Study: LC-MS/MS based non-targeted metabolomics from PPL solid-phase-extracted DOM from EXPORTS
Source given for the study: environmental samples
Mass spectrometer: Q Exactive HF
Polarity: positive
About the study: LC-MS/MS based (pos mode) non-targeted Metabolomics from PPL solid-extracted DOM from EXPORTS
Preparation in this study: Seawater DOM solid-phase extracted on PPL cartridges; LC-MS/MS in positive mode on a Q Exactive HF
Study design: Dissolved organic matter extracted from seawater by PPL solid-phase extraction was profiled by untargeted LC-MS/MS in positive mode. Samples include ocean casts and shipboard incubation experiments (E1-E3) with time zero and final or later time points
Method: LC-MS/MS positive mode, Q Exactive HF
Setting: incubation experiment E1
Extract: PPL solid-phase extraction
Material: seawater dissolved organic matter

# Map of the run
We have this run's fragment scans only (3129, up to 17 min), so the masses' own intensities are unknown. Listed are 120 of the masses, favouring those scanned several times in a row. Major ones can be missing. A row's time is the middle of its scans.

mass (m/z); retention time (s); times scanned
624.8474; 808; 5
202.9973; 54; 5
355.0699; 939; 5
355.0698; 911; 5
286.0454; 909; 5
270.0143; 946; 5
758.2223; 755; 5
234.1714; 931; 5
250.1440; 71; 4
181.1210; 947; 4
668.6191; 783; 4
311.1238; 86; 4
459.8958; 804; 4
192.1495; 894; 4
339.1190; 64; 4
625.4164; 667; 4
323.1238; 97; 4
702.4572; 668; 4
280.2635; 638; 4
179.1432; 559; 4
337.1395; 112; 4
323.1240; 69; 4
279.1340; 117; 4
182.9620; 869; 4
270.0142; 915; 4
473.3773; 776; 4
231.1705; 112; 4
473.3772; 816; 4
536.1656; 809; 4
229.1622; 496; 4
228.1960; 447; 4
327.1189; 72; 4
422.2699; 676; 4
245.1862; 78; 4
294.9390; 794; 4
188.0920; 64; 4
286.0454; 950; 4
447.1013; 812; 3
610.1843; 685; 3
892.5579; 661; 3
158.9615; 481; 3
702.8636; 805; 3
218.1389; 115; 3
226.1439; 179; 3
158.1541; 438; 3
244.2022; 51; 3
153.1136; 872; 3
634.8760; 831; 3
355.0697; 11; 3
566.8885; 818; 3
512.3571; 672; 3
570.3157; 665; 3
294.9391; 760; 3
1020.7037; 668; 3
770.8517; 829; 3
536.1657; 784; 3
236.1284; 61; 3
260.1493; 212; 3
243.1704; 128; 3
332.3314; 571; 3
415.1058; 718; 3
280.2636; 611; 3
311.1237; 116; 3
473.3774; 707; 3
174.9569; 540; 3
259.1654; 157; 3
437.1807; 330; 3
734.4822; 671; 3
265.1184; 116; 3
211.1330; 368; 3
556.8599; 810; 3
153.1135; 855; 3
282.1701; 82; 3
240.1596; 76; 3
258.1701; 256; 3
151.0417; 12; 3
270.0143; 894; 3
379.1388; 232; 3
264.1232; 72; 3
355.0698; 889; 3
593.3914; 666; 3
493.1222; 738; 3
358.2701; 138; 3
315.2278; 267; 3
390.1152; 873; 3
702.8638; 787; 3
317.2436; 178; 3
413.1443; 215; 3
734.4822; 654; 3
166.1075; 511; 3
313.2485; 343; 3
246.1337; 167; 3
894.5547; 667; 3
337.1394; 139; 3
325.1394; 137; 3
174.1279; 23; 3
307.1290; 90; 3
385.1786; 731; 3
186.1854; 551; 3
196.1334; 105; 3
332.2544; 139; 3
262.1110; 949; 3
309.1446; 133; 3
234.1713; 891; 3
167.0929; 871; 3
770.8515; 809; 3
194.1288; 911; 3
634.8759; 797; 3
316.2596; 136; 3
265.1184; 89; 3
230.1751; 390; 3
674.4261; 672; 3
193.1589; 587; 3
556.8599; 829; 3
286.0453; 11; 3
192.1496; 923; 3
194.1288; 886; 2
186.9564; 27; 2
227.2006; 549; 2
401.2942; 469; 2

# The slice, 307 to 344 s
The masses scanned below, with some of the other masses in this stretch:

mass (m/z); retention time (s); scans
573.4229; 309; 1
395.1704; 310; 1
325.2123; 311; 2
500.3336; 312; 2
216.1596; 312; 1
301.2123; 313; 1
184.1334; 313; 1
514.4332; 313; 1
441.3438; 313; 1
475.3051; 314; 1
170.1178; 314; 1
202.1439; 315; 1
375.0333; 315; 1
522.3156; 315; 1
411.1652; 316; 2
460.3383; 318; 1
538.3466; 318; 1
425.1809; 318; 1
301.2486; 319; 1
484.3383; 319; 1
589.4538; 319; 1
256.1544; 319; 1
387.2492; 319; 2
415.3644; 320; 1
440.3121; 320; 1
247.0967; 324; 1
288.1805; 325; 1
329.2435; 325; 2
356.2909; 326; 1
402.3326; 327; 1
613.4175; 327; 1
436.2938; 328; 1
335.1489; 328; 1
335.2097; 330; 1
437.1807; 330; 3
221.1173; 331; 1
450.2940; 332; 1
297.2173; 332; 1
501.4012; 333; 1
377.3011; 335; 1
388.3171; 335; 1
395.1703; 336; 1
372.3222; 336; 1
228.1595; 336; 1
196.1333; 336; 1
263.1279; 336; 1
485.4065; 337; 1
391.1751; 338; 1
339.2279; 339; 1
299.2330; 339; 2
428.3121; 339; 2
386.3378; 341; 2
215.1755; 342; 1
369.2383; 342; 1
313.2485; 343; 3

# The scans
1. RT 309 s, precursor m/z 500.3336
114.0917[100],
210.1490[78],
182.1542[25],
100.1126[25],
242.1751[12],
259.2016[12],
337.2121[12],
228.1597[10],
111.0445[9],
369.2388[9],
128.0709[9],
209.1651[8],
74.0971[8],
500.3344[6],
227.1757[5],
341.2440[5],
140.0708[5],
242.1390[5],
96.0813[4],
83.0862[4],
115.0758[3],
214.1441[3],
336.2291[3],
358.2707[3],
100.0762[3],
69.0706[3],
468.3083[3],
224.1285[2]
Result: C25H46N3O7+; most likely C25H45N3O7 as [M+H]+. No structure assigned. Class: Fatty Acyls.
Peak assignments: 74.0971 = C4H12N+; 96.0813 = C6H10N+; 100.1126 = C6H14N+; 111.0445 = C6H7O2+; 114.0917 = C6H12NO+; 128.0709 = C6H10NO2+; 140.0708 = C7H10NO2+; 182.1542 = C11H20NO+; 209.1651 = C12H21N2O+; 210.1490 = C12H20NO2+; 227.1757 = C12H23N2O2+; 228.1597 = C12H22NO3+; 242.1390 = C12H20NO4+; 242.1751 = C13H24NO3+; 259.2016 = C13H27N2O3+; 341.2440 = C18H33N2O4+; 369.2388 = C19H33N2O5+; 500.3344 = C25H46N3O7+ precursor

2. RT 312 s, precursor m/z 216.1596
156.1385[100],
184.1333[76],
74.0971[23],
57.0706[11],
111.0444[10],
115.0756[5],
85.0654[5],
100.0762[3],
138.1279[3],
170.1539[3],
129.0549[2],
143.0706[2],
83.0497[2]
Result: The ion is C11H22NO3+. Class: Fatty Acyls.
Peak assignments: 57.0706 = C4H9+; 74.0971 = C4H12N+; 85.0654 = C5H9O+; 111.0444 = C6H7O2+; 115.0756 = C6H11O2+; 156.1385 = C9H18NO+; 184.1333 = C10H18NO2+

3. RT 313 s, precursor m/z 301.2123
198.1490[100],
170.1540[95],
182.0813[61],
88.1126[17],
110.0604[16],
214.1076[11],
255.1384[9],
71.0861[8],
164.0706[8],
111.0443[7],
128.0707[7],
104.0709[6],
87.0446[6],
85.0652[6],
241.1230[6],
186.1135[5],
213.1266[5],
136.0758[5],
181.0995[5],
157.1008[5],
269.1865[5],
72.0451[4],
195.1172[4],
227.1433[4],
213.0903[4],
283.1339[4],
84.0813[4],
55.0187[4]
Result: C15H29N2O4+; most likely C15H28N2O4 as [M+H]+. No structure assigned.
Peak assignments: 71.0861 = C5H11+; 72.0451 = C3H6NO+; 85.0652 = C5H9O+; 87.0446 = C4H7O2+; 88.1126 = C5H14N+; 104.0709 = C4H10NO2+; 110.0604 = C6H8NO+; 111.0443 = C6H7O2+; 128.0707 = C6H10NO2+; 136.0758 = C8H10NO+; 157.1008 = C12H13+; 164.0706 = C9H10NO2+; 170.1540 = C10H20NO+; 186.1135 = C9H16NO3+; 198.1490 = C11H20NO2+; 214.1076 = C10H16NO4+; 269.1865 = C14H25N2O3+

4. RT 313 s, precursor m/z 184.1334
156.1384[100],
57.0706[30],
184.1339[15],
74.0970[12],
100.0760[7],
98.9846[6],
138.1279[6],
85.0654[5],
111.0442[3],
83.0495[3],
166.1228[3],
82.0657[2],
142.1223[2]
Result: The ion is C10H18NO2+. May be an in-source fragment.
Peak assignments: 57.0706 = C4H9+; 74.0970 = C4H12N+; 85.0654 = C5H9O+; 100.0760 = C5H10NO+; 138.1279 = C9H16N+; 156.1384 = C9H18NO+; 184.1339 = C10H18NO2+ precursor

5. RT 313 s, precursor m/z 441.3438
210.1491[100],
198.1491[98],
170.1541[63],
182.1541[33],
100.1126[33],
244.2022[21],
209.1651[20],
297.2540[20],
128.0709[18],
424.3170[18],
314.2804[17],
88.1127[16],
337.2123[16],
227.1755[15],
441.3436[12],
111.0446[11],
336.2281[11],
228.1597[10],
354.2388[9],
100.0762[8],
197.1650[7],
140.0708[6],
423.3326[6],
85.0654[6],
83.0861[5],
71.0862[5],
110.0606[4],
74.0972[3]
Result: The ion is C23H45N4O4+.
Peak assignments: 71.0862 = C5H11+; 83.0861 = C6H11+; 85.0654 = C5H9O+; 88.1127 = C5H14N+; 100.0762 = C5H10NO+; 100.1126 = C6H14N+; 111.0446 = C6H7O2+; 128.0709 = C6H10NO2+; 140.0708 = C7H10NO2+; 170.1541 = C10H20NO+; 182.1541 = C11H20NO+; 197.1650 = C11H21N2O+; 198.1491 = C11H20NO2+; 209.1651 = C12H21N2O+; 210.1491 = C12H20NO2+; 227.1755 = C12H23N2O2+; 228.1597 = C12H22NO3+; 244.2022 = C12H26N3O2+; 297.2540 = C17H33N2O2+; 314.2804 = C17H36N3O2+; 441.3436 = C23H45N4O4+ precursor

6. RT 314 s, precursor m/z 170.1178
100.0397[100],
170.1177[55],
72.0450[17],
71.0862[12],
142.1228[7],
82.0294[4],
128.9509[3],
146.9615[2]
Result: The ion is C9H16NO2+. May be an in-source fragment.
Peak assignments: 71.0862 = C5H11+; 72.0450 = C3H6NO+; 100.0397 = C4H6NO2+; 142.1228 = C8H16NO+; 170.1177 = C9H16NO2+ precursor

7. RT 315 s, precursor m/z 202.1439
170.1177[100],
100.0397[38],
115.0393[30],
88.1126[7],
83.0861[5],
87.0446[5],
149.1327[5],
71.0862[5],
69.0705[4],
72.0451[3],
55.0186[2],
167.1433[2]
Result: C10H20NO3+; most likely C10H19NO3 as [M+H]+. No structure assigned. Class: Fatty Acyls.
Peak assignments: 69.0705 = C5H9+; 71.0862 = C5H11+; 83.0861 = C6H11+; 87.0446 = C4H7O2+; 88.1126 = C5H14N+; 100.0397 = C4H6NO2+; 115.0393 = C5H7O3+; 170.1177 = C9H16NO2+
Chance of each structure for C10H19NO3 [M+H]+: methyl 4-(3-methylbutylamino)-4-oxobutanoate, COC(=O)CCC(=O)NCCC(C)C: 14%; methyl 4-oxo-4-(pentylamino)butanoate, CCCCCNC(=O)CCC(=O)OC: 12%; none of these: 74%

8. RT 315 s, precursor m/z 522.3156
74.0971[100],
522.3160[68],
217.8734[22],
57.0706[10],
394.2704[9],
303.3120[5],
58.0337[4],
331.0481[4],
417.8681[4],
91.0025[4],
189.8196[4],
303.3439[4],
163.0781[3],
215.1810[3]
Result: Comes out with scan 1, and together they fit one molecule, C25H45N3O7, as [M+H]+ there and [M+Na]+ here. That would make the ion C25H45N3NaO7+.
Peak assignments: 57.0706 = C4H9+; 74.0971 = C4H12N+; 522.3160 = C25H45N3NaO7+ precursor

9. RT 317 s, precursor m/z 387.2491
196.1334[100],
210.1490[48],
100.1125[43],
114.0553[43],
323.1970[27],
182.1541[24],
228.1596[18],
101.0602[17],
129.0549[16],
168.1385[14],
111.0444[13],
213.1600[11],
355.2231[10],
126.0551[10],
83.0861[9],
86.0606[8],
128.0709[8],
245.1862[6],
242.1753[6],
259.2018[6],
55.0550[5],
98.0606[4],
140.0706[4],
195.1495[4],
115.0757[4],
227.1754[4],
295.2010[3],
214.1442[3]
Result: C19H35N2O6+; most likely C19H34N2O6 as [M+H]+. No structure assigned.
Peak assignments: 55.0550 = C4H7+; 83.0861 = C6H11+; 86.0606 = C4H8NO+; 98.0606 = C5H8NO+; 100.1125 = C6H14N+; 101.0602 = C5H9O2+; 111.0444 = C6H7O2+; 114.0553 = C5H8NO2+; 126.0551 = C6H8NO2+; 128.0709 = C6H10NO2+; 129.0549 = C6H9O3+; 168.1385 = C10H18NO+; 182.1541 = C11H20NO+; 196.1334 = C11H18NO2+; 210.1490 = C12H20NO2+; 213.1600 = C11H21N2O2+; 228.1596 = C12H22NO3+; 242.1753 = C13H24NO3+; 245.1862 = C12H25N2O3+; 259.2018 = C13H27N2O3+; 323.1970 = C17H27N2O4+; 355.2231 = C18H31N2O5+

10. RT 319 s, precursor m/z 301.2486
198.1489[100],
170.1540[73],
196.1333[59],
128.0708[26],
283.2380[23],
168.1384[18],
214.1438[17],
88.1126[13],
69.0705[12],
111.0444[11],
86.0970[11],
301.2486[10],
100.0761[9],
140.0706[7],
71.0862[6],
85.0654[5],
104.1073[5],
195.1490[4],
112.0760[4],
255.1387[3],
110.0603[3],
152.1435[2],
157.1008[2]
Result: C16H33N2O3+; most likely C16H32N2O3 as [M+H]+. No structure assigned. Class: Fatty Acyls.
Peak assignments: 69.0705 = C5H9+; 71.0862 = C5H11+; 85.0654 = C5H9O+; 86.0970 = C5H12N+; 88.1126 = C5H14N+; 100.0761 = C5H10NO+; 104.1073 = C5H14NO+; 111.0444 = C6H7O2+; 112.0760 = C6H10NO+; 128.0708 = C6H10NO2+; 140.0706 = C7H10NO2+; 168.1384 = C10H18NO+; 170.1540 = C10H20NO+; 198.1489 = C11H20NO2+; 214.1438 = C11H20NO3+; 283.2380 = C16H31N2O2+; 301.2486 = C16H33N2O3+ precursor
Chance of each structure for C16H32N2O3 [M+H]+: CCCCCNC(=O)CCCCC(=O)NCCCCCO (in silico): 18%; none of these: 82%

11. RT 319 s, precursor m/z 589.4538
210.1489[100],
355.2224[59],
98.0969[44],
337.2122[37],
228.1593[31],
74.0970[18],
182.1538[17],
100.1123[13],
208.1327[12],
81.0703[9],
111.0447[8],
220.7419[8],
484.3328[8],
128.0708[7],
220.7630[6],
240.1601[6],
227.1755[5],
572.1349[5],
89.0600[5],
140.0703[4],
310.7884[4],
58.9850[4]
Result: Low-mass fragments fit 128.0708 C6H10NO2+, 111.0447 C6H7O2+, 100.1123 C6H14N+, 98.0969 C6H12N+, 81.0703 C6H9+, 74.0970 C4H12N+.

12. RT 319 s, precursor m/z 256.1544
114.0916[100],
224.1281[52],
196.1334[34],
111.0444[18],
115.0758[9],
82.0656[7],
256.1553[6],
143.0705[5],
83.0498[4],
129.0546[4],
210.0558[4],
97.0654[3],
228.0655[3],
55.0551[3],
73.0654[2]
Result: The ion is C13H22NO4+.
Peak assignments: 82.0656 = C5H8N+; 83.0498 = C5H7O+; 111.0444 = C6H7O2+; 114.0916 = C6H12NO+; 115.0758 = C6H11O2+; 143.0705 = C7H11O3+; 196.1334 = C11H18NO2+; 224.1281 = C12H18NO3+; 256.1553 = C13H22NO4+ precursor

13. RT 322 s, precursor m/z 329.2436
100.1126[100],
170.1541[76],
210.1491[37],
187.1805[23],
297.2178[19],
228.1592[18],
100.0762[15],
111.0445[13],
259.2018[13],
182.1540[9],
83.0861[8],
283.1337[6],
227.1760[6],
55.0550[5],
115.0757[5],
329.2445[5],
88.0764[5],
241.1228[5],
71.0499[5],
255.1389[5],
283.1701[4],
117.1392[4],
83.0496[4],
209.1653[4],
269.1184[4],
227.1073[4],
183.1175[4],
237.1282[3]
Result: C17H33N2O4+; most likely C17H32N2O4 as [M+H]+. No structure assigned. Class: Fatty Acyls.
Peak assignments: 55.0550 = C4H7+; 71.0499 = C4H7O+; 83.0496 = C5H7O+; 83.0861 = C6H11+; 88.0764 = C4H10NO+; 100.0762 = C5H10NO+; 100.1126 = C6H14N+; 111.0445 = C6H7O2+; 115.0757 = C6H11O2+; 117.1392 = C6H17N2+; 170.1541 = C10H20NO+; 182.1540 = C11H20NO+; 187.1805 = C10H23N2O+; 210.1491 = C12H20NO2+; 227.1760 = C12H23N2O2+; 228.1592 = C12H22NO3+; 259.2018 = C13H27N2O3+; 297.2178 = C16H29N2O3+; 329.2445 = C17H33N2O4+ precursor

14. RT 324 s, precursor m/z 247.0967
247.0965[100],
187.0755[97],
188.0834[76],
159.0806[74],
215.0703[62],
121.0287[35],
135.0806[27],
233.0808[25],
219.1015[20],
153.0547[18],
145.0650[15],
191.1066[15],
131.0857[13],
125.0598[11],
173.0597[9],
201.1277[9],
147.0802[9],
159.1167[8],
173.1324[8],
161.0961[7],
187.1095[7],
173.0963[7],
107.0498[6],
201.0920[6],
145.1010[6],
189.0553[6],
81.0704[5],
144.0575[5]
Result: The ion is C14H15O4+.
Peak assignments: 81.0704 = C6H9+; 107.0498 = C7H7O+; 121.0287 = C7H5O2+; 125.0598 = C7H9O2+; 131.0857 = C10H11+; 135.0806 = C9H11O+; 145.0650 = C10H9O+; 145.1010 = C11H13+; 147.0802 = C10H11O+; 153.0547 = C8H9O3+; 159.0806 = C11H11O+; 159.1167 = C12H15+; 161.0961 = C11H13O+; 173.0597 = C11H9O2+; 173.0963 = C12H13O+; 187.0755 = C12H11O2+; 188.0834 = C12H12O2+•; 189.0553 = C11H9O3+; 191.1066 = C12H15O2+; 201.0920 = C13H13O2+; 215.0703 = C13H11O3+; 219.1015 = C13H15O3+; 233.0808 = C13H13O4+; 247.0965 = C14H15O4+ precursor

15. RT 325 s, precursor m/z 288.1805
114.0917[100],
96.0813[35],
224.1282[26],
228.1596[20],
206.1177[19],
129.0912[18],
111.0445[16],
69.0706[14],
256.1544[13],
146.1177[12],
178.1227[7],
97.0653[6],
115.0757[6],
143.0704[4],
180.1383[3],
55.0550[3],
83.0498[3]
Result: C14H26NO5+; most likely C14H25NO5 as [M+H]+. No structure assigned. Class: Fatty Acyls.
Peak assignments: 69.0706 = C5H9+; 96.0813 = C6H10N+; 97.0653 = C6H9O+; 111.0445 = C6H7O2+; 114.0917 = C6H12NO+; 115.0757 = C6H11O2+; 129.0912 = C7H13O2+; 146.1177 = C7H16NO2+; 178.1227 = C11H16NO+; 206.1177 = C12H16NO2+; 224.1282 = C12H18NO3+; 228.1596 = C12H22NO3+; 256.1544 = C13H22NO4+
Chance of each structure for C14H25NO5 [M+H]+: COC(=O)CCCCCNC(=O)CCCCCC(=O)O (in silico): 10%; COC(=O)CCCCCNC(=O)CCCCC(=O)OC (in silico): 5%; none of these: 85%

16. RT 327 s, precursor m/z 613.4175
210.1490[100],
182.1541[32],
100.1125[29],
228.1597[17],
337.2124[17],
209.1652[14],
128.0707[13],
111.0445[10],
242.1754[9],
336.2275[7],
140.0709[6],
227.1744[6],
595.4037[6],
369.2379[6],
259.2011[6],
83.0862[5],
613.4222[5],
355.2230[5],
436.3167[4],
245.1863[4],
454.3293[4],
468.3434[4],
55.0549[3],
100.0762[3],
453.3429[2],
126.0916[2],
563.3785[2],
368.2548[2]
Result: C31H57N4O8+; most likely C31H56N4O8 as [M+H]+. No structure assigned. Class: Fatty Acyls.
Peak assignments: 83.0862 = C6H11+; 100.1125 = C6H14N+; 111.0445 = C6H7O2+; 128.0707 = C6H10NO2+; 140.0709 = C7H10NO2+; 182.1541 = C11H20NO+; 209.1652 = C12H21N2O+; 210.1490 = C12H20NO2+; 228.1597 = C12H22NO3+; 242.1754 = C13H24NO3+; 245.1863 = C12H25N2O3+; 337.2124 = C18H29N2O4+; 355.2230 = C18H31N2O5+; 454.3293 = C24H44N3O5+; 613.4222 = C31H57N4O8+ precursor

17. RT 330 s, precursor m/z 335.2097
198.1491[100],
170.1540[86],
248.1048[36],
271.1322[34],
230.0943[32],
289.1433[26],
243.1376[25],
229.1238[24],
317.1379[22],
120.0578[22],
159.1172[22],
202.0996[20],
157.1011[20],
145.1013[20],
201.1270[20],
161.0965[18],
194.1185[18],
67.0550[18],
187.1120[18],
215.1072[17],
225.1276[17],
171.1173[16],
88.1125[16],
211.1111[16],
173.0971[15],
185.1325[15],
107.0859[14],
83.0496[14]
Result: Low-mass fragments fit 171.1173 C13H15+, 159.1172 C12H15+, 145.1013 C11H13+, 107.0859 C8H11+, 88.1125 C5H14N+, 83.0496 C5H7O+.

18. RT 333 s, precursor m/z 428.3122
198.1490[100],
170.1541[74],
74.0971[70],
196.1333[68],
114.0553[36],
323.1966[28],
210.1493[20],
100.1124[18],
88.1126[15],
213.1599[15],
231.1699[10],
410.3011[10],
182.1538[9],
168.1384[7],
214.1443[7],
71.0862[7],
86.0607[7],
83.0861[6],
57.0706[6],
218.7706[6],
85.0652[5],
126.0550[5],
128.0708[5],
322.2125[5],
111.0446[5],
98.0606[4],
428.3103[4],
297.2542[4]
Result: The ion is C22H42N3O5+. Class: Fatty Acyls.
Peak assignments: 57.0706 = C4H9+; 71.0862 = C5H11+; 74.0971 = C4H12N+; 83.0861 = C6H11+; 85.0652 = C5H9O+; 86.0607 = C4H8NO+; 88.1126 = C5H14N+; 98.0606 = C5H8NO+; 100.1124 = C6H14N+; 111.0446 = C6H7O2+; 114.0553 = C5H8NO2+; 126.0550 = C6H8NO2+; 128.0708 = C6H10NO2+; 168.1384 = C10H18NO+; 170.1541 = C10H20NO+; 182.1538 = C11H20NO+; 196.1333 = C11H18NO2+; 198.1490 = C11H20NO2+; 210.1493 = C12H20NO2+; 213.1599 = C11H21N2O2+; 214.1443 = C11H20NO3+; 297.2542 = C17H33N2O2+; 428.3103 = C22H42N3O5+ precursor

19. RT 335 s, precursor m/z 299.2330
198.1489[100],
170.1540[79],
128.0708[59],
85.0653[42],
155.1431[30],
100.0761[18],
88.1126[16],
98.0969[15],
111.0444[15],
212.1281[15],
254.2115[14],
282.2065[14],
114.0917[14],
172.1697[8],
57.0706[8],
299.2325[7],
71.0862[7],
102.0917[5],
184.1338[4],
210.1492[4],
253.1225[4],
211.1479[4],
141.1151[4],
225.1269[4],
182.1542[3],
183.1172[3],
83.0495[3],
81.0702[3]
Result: The ion is C16H31N2O3+.
Peak assignments: 57.0706 = C4H9+; 71.0862 = C5H11+; 85.0653 = C5H9O+; 88.1126 = C5H14N+; 98.0969 = C6H12N+; 100.0761 = C5H10NO+; 102.0917 = C5H12NO+; 111.0444 = C6H7O2+; 114.0917 = C6H12NO+; 128.0708 = C6H10NO2+; 155.1431 = C10H19O+; 170.1540 = C10H20NO+; 172.1697 = C10H22NO+; 184.1338 = C10H18NO2+; 198.1489 = C11H20NO2+; 212.1281 = C11H18NO3+; 254.2115 = C15H28NO2+; 282.2065 = C16H28NO3+; 299.2325 = C16H31N2O3+ precursor

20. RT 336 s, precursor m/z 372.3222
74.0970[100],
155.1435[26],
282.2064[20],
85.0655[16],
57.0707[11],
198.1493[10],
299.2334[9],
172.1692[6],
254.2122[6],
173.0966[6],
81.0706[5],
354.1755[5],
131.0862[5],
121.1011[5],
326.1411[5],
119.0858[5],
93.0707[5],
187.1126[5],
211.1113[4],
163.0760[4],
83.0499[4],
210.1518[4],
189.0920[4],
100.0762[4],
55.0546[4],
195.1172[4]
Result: Tentative formulas, best first: C20H42N3O3+, score 0.51. Top candidate: [M+H]+ of C20H41N3O3. Under C20H42N3O3+: fragments: 299.2334 C16H31N2O3+, 254.2122 C15H28NO2+, 198.1493 C11H20NO2+, 189.0920 C12H13O2+, 187.1126 C13H15O+, 173.0966 C12H13O+, 172.1692 C10H22NO+, 163.0760 C10H11O2+, 155.1435 C10H19O+, 131.0862 C10H11+, 121.1011 C9H13+, 119.0858 C9H11+, 100.0762 C5H10NO+, 93.0707 C7H9+, 85.0655 C5H9O+, 83.0499 C5H7O+, 81.0706 C6H9+, 74.0970 C4H12N+, 57.0707 C4H9+.

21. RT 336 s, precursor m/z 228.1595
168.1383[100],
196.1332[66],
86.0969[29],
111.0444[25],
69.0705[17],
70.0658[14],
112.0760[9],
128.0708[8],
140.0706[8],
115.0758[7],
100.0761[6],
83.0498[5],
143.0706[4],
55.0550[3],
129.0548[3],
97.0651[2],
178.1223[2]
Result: The ion is C12H22NO3+. Class: Fatty Acyls.
Peak assignments: 69.0705 = C5H9+; 70.0658 = C4H8N+; 83.0498 = C5H7O+; 86.0969 = C5H12N+; 100.0761 = C5H10NO+; 111.0444 = C6H7O2+; 112.0760 = C6H10NO+; 115.0758 = C6H11O2+; 128.0708 = C6H10NO2+; 140.0706 = C7H10NO2+; 143.0706 = C7H11O3+; 168.1383 = C10H18NO+; 196.1332 = C11H18NO2+

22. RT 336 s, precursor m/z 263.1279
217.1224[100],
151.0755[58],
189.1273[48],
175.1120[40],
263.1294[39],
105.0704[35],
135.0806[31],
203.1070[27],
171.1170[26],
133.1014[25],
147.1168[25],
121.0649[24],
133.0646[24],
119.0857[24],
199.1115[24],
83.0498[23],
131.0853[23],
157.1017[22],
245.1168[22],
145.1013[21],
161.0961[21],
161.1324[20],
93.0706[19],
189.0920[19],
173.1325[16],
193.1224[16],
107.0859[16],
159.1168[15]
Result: The ion is C15H19O4+.
Peak assignments: 83.0498 = C5H7O+; 93.0706 = C7H9+; 105.0704 = C8H9+; 107.0859 = C8H11+; 119.0857 = C9H11+; 121.0649 = C8H9O+; 131.0853 = C10H11+; 133.0646 = C9H9O+; 133.1014 = C10H13+; 135.0806 = C9H11O+; 145.1013 = C11H13+; 147.1168 = C11H15+; 151.0755 = C9H11O2+; 157.1017 = C12H13+; 159.1168 = C12H15+; 161.0961 = C11H13O+; 161.1324 = C12H17+; 171.1170 = C13H15+; 173.1325 = C13H17+; 175.1120 = C12H15O+; 189.0920 = C12H13O2+; 189.1273 = C13H17O+; 193.1224 = C12H17O2+; 199.1115 = C14H15O+; 203.1070 = C13H15O2+; 217.1224 = C14H17O2+; 263.1294 = C15H19O4+ precursor

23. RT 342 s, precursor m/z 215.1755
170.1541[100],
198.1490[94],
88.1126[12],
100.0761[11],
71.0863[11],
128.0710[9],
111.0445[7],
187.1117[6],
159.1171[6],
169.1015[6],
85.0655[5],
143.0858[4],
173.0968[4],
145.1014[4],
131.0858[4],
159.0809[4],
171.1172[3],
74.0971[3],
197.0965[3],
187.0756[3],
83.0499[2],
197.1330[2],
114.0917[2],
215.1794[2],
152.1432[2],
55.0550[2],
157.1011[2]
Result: C11H23N2O2+; most likely C11H22N2O2 as [M+H]+. No structure assigned. Class: Fatty Acyls.
Peak assignments: 71.0863 = C5H11+; 85.0655 = C5H9O+; 88.1126 = C5H14N+; 100.0761 = C5H10NO+; 111.0445 = C6H7O2+; 128.0710 = C6H10NO2+; 170.1541 = C10H20NO+; 198.1490 = C11H20NO2+
Chance of each structure for C11H22N2O2 [M+H]+: N'-pentylhexanediamide, CCCCCNC(=O)CCCCC(N)=O: 38%; CCC(C)CNC(=O)CCCCC(N)=O (in silico): 7%; N'-(3-methylbutyl)hexanediamide, CC(C)CCNC(=O)CCCCC(N)=O: 4%; none of these: 51%

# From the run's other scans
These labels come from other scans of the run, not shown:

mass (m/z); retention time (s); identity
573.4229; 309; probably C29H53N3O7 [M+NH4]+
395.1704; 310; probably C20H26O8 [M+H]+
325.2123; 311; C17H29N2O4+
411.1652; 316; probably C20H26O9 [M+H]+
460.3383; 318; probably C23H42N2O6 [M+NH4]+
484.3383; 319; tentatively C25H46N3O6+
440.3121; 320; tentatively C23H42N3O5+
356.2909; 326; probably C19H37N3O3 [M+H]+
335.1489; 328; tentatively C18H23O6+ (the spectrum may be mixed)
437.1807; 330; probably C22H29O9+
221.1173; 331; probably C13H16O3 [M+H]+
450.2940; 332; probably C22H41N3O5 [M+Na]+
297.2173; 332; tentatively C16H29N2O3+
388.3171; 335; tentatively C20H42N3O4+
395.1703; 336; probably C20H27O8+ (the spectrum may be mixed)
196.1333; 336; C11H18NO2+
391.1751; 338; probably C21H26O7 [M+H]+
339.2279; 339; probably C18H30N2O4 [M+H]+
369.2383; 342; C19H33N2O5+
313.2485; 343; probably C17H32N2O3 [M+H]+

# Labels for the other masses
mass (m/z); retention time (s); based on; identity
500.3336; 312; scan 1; probably C25H45N3O7 [M+H]+
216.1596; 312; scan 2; C11H22NO3+
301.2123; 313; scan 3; probably C15H28N2O4 [M+H]+
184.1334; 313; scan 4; C10H18NO2+
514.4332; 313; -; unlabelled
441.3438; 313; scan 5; C23H45N4O4+
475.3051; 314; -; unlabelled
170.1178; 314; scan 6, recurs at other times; C9H16NO2+ (perhaps background, or a peak's tail)
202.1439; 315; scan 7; probably C10H19NO3 [M+H]+
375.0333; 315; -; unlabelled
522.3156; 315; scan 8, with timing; probably [M+Na]+ of the molecule that gives 500.3336 (C25H45N3O7)
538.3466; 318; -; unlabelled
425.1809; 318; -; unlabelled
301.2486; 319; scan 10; probably C16H32N2O3 [M+H]+
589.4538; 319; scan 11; unlabelled
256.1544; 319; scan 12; C13H22NO4+
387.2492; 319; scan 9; probably C19H34N2O6 [M+H]+
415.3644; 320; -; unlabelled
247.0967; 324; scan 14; C14H15O4+
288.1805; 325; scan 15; probably C14H25NO5 [M+H]+
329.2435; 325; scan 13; probably C17H32N2O4 [M+H]+
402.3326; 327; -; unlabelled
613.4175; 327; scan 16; probably C31H56N4O8 [M+H]+
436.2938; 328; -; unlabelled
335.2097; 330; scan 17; unlabelled
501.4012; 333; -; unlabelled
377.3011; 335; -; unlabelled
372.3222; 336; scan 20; unlabelled
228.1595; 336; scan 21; C12H22NO3+
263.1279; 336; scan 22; C15H19O4+
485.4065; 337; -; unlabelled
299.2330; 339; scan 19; C16H31N2O3+
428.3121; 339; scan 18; C22H42N3O5+
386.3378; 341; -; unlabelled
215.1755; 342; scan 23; probably C11H22N2O2 [M+H]+

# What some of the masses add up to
- At 312 s, 2 masses probably come from one molecule, C25H45N3O7: 500.3336 [M+H]+ and 522.3156 [M+Na]+.